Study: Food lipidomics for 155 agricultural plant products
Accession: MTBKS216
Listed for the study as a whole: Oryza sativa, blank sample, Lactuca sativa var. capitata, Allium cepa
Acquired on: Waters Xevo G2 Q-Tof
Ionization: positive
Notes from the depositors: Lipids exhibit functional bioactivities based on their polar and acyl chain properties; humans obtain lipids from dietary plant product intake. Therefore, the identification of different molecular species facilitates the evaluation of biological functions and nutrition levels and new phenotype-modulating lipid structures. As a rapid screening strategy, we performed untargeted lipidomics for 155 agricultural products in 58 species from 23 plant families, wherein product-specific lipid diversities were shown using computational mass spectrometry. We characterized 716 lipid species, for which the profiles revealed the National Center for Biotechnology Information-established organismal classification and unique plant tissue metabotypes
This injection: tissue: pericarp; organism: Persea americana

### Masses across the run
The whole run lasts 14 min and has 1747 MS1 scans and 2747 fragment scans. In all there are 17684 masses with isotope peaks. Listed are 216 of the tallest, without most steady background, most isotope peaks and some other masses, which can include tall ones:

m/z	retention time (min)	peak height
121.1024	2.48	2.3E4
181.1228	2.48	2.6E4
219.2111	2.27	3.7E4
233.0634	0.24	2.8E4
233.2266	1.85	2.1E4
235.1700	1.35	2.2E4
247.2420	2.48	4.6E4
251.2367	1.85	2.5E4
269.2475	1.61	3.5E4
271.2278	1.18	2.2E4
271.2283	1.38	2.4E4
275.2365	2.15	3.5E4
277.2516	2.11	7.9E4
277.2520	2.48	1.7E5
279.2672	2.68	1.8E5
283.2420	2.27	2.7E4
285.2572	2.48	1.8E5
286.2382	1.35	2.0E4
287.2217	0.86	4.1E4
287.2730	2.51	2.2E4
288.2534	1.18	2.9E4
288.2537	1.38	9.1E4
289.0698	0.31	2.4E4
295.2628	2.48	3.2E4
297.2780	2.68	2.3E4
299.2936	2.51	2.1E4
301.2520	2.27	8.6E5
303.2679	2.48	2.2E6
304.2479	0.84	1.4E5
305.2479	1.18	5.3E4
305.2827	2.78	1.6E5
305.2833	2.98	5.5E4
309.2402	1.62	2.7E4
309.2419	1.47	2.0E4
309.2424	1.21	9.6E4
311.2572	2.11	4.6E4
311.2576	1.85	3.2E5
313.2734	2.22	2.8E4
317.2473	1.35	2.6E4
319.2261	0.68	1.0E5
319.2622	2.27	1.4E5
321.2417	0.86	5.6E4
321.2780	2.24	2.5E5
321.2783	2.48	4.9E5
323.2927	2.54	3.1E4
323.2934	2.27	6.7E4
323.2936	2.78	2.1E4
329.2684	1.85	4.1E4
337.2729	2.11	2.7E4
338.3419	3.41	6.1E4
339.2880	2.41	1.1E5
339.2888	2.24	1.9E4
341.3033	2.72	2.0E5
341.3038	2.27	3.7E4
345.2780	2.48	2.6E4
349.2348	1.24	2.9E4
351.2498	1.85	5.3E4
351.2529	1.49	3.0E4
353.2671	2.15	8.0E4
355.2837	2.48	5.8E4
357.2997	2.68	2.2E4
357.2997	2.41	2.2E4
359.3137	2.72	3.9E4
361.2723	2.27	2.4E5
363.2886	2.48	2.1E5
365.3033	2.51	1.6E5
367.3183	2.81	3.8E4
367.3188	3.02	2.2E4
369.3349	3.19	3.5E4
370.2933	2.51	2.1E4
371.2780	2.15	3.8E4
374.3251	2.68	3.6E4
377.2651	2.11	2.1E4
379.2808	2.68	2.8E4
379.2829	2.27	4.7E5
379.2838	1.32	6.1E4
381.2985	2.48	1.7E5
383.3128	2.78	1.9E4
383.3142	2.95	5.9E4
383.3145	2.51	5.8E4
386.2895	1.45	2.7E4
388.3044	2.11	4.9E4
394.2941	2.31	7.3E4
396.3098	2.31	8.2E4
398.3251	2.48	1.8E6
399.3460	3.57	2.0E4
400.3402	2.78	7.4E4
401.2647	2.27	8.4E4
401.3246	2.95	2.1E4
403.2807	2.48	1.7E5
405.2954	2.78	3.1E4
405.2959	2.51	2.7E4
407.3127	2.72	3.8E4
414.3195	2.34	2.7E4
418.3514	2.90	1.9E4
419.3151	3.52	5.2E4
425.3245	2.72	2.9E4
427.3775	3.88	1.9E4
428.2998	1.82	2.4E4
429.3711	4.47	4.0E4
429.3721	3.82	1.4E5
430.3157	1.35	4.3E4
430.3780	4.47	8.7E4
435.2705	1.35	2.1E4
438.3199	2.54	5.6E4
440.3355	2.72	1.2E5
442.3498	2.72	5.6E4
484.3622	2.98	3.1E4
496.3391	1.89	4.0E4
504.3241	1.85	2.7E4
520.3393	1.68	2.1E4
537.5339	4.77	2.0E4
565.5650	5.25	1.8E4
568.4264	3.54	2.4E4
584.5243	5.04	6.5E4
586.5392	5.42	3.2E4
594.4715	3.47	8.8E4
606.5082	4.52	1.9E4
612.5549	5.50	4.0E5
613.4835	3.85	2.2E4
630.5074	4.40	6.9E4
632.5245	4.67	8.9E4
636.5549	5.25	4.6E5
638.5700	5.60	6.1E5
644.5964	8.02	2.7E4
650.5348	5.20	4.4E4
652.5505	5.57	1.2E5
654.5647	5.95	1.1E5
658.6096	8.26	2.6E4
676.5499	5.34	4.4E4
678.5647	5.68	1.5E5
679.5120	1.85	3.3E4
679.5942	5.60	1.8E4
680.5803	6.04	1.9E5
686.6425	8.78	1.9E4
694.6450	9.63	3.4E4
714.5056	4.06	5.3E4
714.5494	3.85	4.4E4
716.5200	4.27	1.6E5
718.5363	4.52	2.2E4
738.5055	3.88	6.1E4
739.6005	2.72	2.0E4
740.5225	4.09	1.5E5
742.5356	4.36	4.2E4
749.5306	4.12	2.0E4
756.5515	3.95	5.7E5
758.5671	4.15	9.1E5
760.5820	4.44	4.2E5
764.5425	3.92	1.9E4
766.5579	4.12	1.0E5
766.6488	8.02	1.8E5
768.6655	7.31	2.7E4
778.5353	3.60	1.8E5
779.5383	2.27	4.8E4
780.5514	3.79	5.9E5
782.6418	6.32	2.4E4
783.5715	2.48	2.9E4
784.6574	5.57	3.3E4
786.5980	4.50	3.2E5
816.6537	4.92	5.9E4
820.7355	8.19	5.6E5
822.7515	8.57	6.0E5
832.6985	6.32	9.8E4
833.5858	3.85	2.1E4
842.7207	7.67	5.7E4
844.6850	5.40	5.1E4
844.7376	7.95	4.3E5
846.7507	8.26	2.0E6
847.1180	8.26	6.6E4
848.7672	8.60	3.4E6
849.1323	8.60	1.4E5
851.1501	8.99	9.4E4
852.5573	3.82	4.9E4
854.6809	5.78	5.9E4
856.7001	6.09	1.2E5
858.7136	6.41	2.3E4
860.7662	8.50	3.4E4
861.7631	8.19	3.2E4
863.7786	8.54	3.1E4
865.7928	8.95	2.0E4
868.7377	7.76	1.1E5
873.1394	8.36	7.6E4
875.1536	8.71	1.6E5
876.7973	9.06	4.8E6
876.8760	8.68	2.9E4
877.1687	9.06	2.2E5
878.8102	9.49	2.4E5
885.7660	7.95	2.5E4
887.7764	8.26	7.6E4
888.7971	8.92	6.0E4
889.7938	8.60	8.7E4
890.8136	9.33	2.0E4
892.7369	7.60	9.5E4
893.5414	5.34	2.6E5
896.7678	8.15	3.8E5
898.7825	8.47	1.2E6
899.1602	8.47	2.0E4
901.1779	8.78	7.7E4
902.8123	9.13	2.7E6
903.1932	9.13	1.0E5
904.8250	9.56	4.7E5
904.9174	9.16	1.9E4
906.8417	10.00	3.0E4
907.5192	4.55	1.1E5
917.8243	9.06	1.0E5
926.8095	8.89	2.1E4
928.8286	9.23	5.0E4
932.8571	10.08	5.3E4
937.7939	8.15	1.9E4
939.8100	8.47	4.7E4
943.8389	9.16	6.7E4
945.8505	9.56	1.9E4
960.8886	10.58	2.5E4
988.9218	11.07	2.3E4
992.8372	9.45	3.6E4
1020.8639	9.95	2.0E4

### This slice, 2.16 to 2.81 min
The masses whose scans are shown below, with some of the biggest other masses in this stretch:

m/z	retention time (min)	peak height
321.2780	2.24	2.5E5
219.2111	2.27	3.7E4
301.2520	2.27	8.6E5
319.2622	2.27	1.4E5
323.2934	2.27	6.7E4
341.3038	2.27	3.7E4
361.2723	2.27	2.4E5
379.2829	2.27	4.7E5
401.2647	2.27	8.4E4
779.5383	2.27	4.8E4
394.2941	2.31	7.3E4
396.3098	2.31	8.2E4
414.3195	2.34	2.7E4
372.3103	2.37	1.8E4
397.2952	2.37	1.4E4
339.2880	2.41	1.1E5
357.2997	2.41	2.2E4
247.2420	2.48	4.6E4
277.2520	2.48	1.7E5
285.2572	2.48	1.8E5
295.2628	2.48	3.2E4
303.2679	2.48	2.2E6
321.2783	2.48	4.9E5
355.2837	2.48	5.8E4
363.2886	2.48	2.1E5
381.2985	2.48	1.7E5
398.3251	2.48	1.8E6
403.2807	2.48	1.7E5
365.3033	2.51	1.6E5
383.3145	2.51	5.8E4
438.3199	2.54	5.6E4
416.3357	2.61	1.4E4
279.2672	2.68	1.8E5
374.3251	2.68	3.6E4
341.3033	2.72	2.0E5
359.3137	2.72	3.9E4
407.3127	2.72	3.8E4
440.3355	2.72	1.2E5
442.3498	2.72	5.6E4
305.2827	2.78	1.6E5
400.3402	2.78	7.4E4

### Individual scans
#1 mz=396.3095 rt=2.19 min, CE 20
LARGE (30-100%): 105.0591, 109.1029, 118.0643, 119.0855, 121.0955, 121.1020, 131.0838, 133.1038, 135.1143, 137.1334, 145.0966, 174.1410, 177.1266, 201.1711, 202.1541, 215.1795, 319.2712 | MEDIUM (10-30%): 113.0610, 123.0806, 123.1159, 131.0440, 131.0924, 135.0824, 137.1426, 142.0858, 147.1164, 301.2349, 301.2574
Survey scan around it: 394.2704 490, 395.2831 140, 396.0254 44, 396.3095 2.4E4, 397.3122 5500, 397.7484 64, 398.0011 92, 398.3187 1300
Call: Ion formula probably C23H42NO4+. Some main peaks are unassigned, so the spectrum may be mixed.

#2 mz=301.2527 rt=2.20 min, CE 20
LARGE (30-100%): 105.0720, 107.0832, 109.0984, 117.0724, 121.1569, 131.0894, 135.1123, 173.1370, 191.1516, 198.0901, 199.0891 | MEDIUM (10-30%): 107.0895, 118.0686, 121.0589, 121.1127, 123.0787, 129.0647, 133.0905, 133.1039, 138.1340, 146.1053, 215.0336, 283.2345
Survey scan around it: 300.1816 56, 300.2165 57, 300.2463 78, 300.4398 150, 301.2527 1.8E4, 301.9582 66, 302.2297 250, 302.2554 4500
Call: The ion is C21H33O+. This scan alone may not settle the call. Some main peaks are unassigned, so the spectrum may be mixed.

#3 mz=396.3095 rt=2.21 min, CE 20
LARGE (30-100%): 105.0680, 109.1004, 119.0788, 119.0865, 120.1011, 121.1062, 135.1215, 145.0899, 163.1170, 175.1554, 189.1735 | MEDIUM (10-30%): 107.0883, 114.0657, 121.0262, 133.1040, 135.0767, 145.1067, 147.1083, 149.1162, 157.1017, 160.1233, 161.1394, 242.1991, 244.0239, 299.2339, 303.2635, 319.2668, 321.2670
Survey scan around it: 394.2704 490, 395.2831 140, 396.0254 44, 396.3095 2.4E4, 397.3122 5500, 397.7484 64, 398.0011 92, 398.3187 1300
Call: Ion formula probably C23H42NO4+. Some main peaks are unassigned, so the spectrum may be mixed.

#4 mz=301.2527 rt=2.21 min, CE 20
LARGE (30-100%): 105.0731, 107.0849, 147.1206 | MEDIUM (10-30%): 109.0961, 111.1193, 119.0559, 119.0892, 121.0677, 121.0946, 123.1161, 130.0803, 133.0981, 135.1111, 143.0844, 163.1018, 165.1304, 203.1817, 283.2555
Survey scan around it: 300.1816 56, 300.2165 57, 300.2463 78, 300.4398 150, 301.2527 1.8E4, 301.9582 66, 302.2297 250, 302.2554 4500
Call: The ion is C21H33O+. This scan alone may not settle the call. Some main peaks are unassigned, so the spectrum may be mixed.

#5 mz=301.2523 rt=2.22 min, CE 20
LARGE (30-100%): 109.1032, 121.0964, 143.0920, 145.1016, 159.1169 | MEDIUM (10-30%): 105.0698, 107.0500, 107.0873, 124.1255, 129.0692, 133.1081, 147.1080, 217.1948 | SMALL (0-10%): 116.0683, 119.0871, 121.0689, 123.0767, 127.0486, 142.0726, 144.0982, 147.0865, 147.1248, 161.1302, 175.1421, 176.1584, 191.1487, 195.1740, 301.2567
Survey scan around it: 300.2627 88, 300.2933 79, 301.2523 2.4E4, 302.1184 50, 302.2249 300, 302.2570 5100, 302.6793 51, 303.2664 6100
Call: The ion is C21H33O+. This scan alone may not settle the call. Some main peaks are unassigned, so the spectrum may be mixed.

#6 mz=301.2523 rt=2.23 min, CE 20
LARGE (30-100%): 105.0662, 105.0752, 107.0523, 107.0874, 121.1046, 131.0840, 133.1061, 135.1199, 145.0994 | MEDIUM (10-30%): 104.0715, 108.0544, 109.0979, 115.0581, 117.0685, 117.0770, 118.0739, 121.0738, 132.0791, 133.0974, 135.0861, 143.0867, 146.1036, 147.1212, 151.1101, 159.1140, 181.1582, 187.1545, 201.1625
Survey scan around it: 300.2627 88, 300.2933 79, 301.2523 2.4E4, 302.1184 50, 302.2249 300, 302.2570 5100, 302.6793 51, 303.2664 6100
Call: The ion is C21H33O+. This scan alone may not settle the call. Some main peaks are unassigned, so the spectrum may be mixed.

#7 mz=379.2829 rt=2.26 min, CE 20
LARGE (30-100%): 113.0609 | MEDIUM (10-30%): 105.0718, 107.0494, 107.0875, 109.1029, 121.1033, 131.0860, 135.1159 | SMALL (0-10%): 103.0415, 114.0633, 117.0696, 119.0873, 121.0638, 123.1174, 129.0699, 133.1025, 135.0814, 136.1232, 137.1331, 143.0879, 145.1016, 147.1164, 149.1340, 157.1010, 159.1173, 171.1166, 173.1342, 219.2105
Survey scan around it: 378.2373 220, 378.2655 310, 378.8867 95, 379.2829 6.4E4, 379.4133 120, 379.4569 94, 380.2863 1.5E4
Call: Elutes with scan 1, and the two masses fit one molecule, C23H38O4, as [M+NH4]+ there and [M+H]+ here. So this ion is probably C23H39O4+.

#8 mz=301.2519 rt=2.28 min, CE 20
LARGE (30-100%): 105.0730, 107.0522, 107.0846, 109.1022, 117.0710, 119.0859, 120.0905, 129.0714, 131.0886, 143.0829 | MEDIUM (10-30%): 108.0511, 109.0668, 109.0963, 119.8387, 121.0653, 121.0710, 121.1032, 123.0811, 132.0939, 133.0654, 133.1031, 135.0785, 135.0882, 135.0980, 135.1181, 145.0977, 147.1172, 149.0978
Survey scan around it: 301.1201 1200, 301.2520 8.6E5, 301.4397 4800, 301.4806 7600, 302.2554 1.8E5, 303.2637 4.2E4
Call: Ion formula probably C21H33O+. This scan alone may not settle the call. Some main peaks are unassigned, so the spectrum may be mixed.

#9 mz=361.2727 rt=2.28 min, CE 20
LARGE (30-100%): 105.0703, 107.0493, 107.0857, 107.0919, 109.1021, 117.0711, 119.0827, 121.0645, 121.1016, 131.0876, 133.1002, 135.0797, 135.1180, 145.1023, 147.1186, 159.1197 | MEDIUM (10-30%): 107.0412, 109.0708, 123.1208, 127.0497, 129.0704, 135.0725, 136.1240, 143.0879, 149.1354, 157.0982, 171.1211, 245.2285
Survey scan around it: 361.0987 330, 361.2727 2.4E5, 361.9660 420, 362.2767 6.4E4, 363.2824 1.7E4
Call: The ion is C23H37O3+.

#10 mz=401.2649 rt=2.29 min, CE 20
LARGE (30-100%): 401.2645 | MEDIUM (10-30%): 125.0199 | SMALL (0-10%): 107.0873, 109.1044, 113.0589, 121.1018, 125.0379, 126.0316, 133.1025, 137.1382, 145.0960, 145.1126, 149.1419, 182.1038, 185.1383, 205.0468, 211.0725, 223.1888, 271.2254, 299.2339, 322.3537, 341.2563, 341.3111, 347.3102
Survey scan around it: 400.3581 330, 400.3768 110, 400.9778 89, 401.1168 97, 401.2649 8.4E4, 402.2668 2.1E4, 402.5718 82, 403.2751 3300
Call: Appears at about the same time as scan 1, and together they fit one molecule, C23H38O4, as [M+NH4]+ there and [M+Na]+ here. That would make the ion C23H38NaO4+.
Fragment ions:
- m/z 113.0589 C6H9O2+
- m/z 121.1018 C9H13+
- m/z 125.0199 C4H6NaO3+
- m/z 205.0468 C9H10NaO4+
- m/z 271.2254 C16H31O3+
- m/z 299.2339 C19H32NaO+
- m/z 401.2645 C23H38NaO4+ precursor

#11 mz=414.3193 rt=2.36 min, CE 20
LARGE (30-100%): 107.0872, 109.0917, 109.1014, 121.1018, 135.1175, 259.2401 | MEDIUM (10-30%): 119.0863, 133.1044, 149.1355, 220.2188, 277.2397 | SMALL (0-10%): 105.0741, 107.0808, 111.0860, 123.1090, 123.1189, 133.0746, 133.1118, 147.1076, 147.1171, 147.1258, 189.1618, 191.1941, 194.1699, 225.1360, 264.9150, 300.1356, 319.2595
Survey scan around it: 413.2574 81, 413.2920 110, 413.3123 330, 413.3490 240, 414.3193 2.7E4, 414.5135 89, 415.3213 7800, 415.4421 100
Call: Ion formula probably C23H44NO5+.
Fragment ions:
- m/z 109.1014 C8H13+
- m/z 119.0863 C9H11+
- m/z 121.1018 C9H13+
- m/z 135.1175 C10H15+
- m/z 147.1171 C11H15+
- m/z 277.2397 C18H31NO+•

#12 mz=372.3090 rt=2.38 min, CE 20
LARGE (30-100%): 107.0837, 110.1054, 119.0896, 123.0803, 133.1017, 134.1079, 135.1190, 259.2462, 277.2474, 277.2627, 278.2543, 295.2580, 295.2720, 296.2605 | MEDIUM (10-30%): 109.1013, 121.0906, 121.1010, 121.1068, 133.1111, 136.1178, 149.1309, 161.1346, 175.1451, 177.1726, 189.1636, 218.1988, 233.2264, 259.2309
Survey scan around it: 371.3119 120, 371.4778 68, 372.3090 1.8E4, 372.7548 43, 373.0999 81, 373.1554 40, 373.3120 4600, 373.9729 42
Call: Ion formula probably C21H42NO4+. Some main peaks are unassigned, so the spectrum may be mixed.

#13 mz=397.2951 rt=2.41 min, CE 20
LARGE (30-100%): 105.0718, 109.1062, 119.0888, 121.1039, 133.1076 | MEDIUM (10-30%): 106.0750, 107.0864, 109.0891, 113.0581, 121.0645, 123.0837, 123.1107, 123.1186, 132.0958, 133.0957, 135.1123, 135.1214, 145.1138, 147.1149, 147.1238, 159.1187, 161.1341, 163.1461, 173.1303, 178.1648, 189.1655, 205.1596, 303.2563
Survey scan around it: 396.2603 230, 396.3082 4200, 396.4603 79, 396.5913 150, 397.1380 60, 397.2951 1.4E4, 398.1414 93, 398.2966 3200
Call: Ion formula probably C23H41O5+. This spectrum alone may not be enough to confirm it. Some main peaks are unassigned, so the spectrum may be mixed.

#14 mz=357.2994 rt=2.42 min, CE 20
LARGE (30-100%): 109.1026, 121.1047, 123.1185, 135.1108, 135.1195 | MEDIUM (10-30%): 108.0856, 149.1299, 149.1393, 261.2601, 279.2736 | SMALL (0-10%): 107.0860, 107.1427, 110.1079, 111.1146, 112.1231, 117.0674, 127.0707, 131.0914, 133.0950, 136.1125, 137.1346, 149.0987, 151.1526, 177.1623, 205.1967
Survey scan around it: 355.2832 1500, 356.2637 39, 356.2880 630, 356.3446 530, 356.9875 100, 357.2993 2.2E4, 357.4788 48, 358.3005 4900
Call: Ion formula probably C21H41O4+. Another ion of the same compound would help confirm this. Some main peaks are unassigned, so the spectrum may be mixed.

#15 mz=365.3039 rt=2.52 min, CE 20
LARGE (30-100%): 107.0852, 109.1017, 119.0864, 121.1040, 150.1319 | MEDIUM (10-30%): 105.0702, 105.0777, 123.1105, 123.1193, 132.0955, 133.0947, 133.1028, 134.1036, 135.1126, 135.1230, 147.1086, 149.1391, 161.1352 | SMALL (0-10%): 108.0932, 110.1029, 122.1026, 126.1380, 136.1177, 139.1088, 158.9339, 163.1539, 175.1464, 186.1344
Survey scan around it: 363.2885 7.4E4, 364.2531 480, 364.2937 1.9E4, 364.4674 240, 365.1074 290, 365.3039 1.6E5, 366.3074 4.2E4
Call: The ion is C23H41O3+. Some main peaks are unassigned, so the spectrum may be mixed.

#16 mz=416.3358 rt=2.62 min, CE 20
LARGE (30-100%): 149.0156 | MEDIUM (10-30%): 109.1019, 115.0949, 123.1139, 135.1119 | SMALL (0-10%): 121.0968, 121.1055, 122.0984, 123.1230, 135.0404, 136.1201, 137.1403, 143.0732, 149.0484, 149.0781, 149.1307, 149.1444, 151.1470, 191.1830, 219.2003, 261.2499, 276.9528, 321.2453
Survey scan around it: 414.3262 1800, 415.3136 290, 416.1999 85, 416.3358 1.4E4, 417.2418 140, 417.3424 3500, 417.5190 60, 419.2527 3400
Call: Ion formula probably C23H46NO5+. Some main peaks are unassigned, so the spectrum may be mixed.

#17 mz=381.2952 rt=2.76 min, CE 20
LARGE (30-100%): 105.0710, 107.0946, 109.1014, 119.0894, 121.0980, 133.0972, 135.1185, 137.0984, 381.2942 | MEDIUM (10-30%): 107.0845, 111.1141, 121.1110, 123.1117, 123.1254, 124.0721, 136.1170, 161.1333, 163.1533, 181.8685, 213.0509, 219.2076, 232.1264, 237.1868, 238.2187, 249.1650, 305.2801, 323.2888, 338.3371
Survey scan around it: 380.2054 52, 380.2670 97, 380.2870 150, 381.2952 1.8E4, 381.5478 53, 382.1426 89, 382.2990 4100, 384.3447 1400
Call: The ion is C21H42NaO4+. Another ion of the same compound would help confirm this. Some main peaks are unassigned, so the spectrum may be mixed.

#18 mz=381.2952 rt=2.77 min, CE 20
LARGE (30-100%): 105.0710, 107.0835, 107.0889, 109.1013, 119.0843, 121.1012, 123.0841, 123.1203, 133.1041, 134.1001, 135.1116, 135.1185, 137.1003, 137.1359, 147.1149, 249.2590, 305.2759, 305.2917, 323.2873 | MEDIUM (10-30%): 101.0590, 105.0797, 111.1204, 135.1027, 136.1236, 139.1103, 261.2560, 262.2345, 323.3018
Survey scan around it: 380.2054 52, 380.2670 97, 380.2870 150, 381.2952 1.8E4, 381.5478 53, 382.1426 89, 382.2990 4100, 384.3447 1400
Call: The ion is C21H42NaO4+. Another ion of the same compound would help confirm this. Some main peaks are unassigned, so the spectrum may be mixed.

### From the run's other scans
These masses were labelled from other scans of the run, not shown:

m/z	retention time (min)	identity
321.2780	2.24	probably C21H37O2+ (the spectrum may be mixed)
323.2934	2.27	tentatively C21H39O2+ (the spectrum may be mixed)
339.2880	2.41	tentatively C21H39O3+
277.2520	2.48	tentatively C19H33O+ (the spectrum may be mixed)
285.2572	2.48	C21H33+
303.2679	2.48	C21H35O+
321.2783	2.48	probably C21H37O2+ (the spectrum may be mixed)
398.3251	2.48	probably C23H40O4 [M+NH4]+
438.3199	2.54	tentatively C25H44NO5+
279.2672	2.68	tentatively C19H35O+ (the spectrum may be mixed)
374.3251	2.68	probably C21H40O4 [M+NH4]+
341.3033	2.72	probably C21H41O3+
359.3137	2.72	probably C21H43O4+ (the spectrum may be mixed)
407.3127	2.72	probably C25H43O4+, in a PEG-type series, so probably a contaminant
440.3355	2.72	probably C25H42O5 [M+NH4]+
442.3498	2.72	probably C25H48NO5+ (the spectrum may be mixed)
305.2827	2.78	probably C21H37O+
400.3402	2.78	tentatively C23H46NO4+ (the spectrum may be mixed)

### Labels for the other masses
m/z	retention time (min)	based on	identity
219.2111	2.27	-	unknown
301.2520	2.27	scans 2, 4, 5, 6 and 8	probably C21H33O+ (the spectrum may be mixed)
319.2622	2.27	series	probably an ethoxylated polymer, in a series with steps of C2H4O
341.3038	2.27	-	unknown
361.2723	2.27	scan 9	probably C23H37O3+
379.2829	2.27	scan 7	tentatively C23H39O4+, which with 401.2647, 396.3098 and 779.5383 fits [M+H]+ of C23H38O4
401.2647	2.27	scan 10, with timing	probably [M+Na]+ of the molecule that gives 379.2829 (tentatively C23H38O4)
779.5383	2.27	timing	probably [2M+Na]+ of the molecule that gives 379.2829 (tentatively C23H38O4)
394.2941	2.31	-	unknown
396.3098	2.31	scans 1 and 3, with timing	probably [M+NH4]+ of the molecule that gives 379.2829 (tentatively C23H38O4)
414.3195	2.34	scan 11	tentatively C23H44NO5+
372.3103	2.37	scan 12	tentatively C21H42NO4+ (the spectrum may be mixed)
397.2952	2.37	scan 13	tentatively C23H41O5+ (the spectrum may be mixed)
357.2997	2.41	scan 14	tentatively C21H41O4+ (the spectrum may be mixed)
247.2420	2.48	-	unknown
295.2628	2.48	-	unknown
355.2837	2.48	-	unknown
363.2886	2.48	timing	probably [M+H-H2O]+ of the molecule that gives 398.3251 (C23H40O4)
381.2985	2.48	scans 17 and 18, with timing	probably C21H42NaO4+ (the spectrum may be mixed), though it may just be [M+H]+ of the molecule that gives 398.3251 (C23H40O4)
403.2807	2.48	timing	probably [M+Na]+ of the molecule that gives 398.3251 (C23H40O4)
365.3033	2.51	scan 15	probably C23H41O3+ (the spectrum may be mixed)
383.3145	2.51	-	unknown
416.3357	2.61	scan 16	tentatively C23H46NO5+ (the spectrum may be mixed)

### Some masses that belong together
- At 2.27 min, 4 masses probably come from one molecule, C23H38O4: 379.2829 [M+H]+, 401.2647 [M+Na]+, 396.3098 [M+NH4]+ and 779.5383 [2M+Na]+.
- At 2.48 min, 3 masses probably come from one molecule, C23H40O4: 398.3251 [M+NH4]+, 403.2807 [M+Na]+ and 363.2886 [M+H-H2O]+.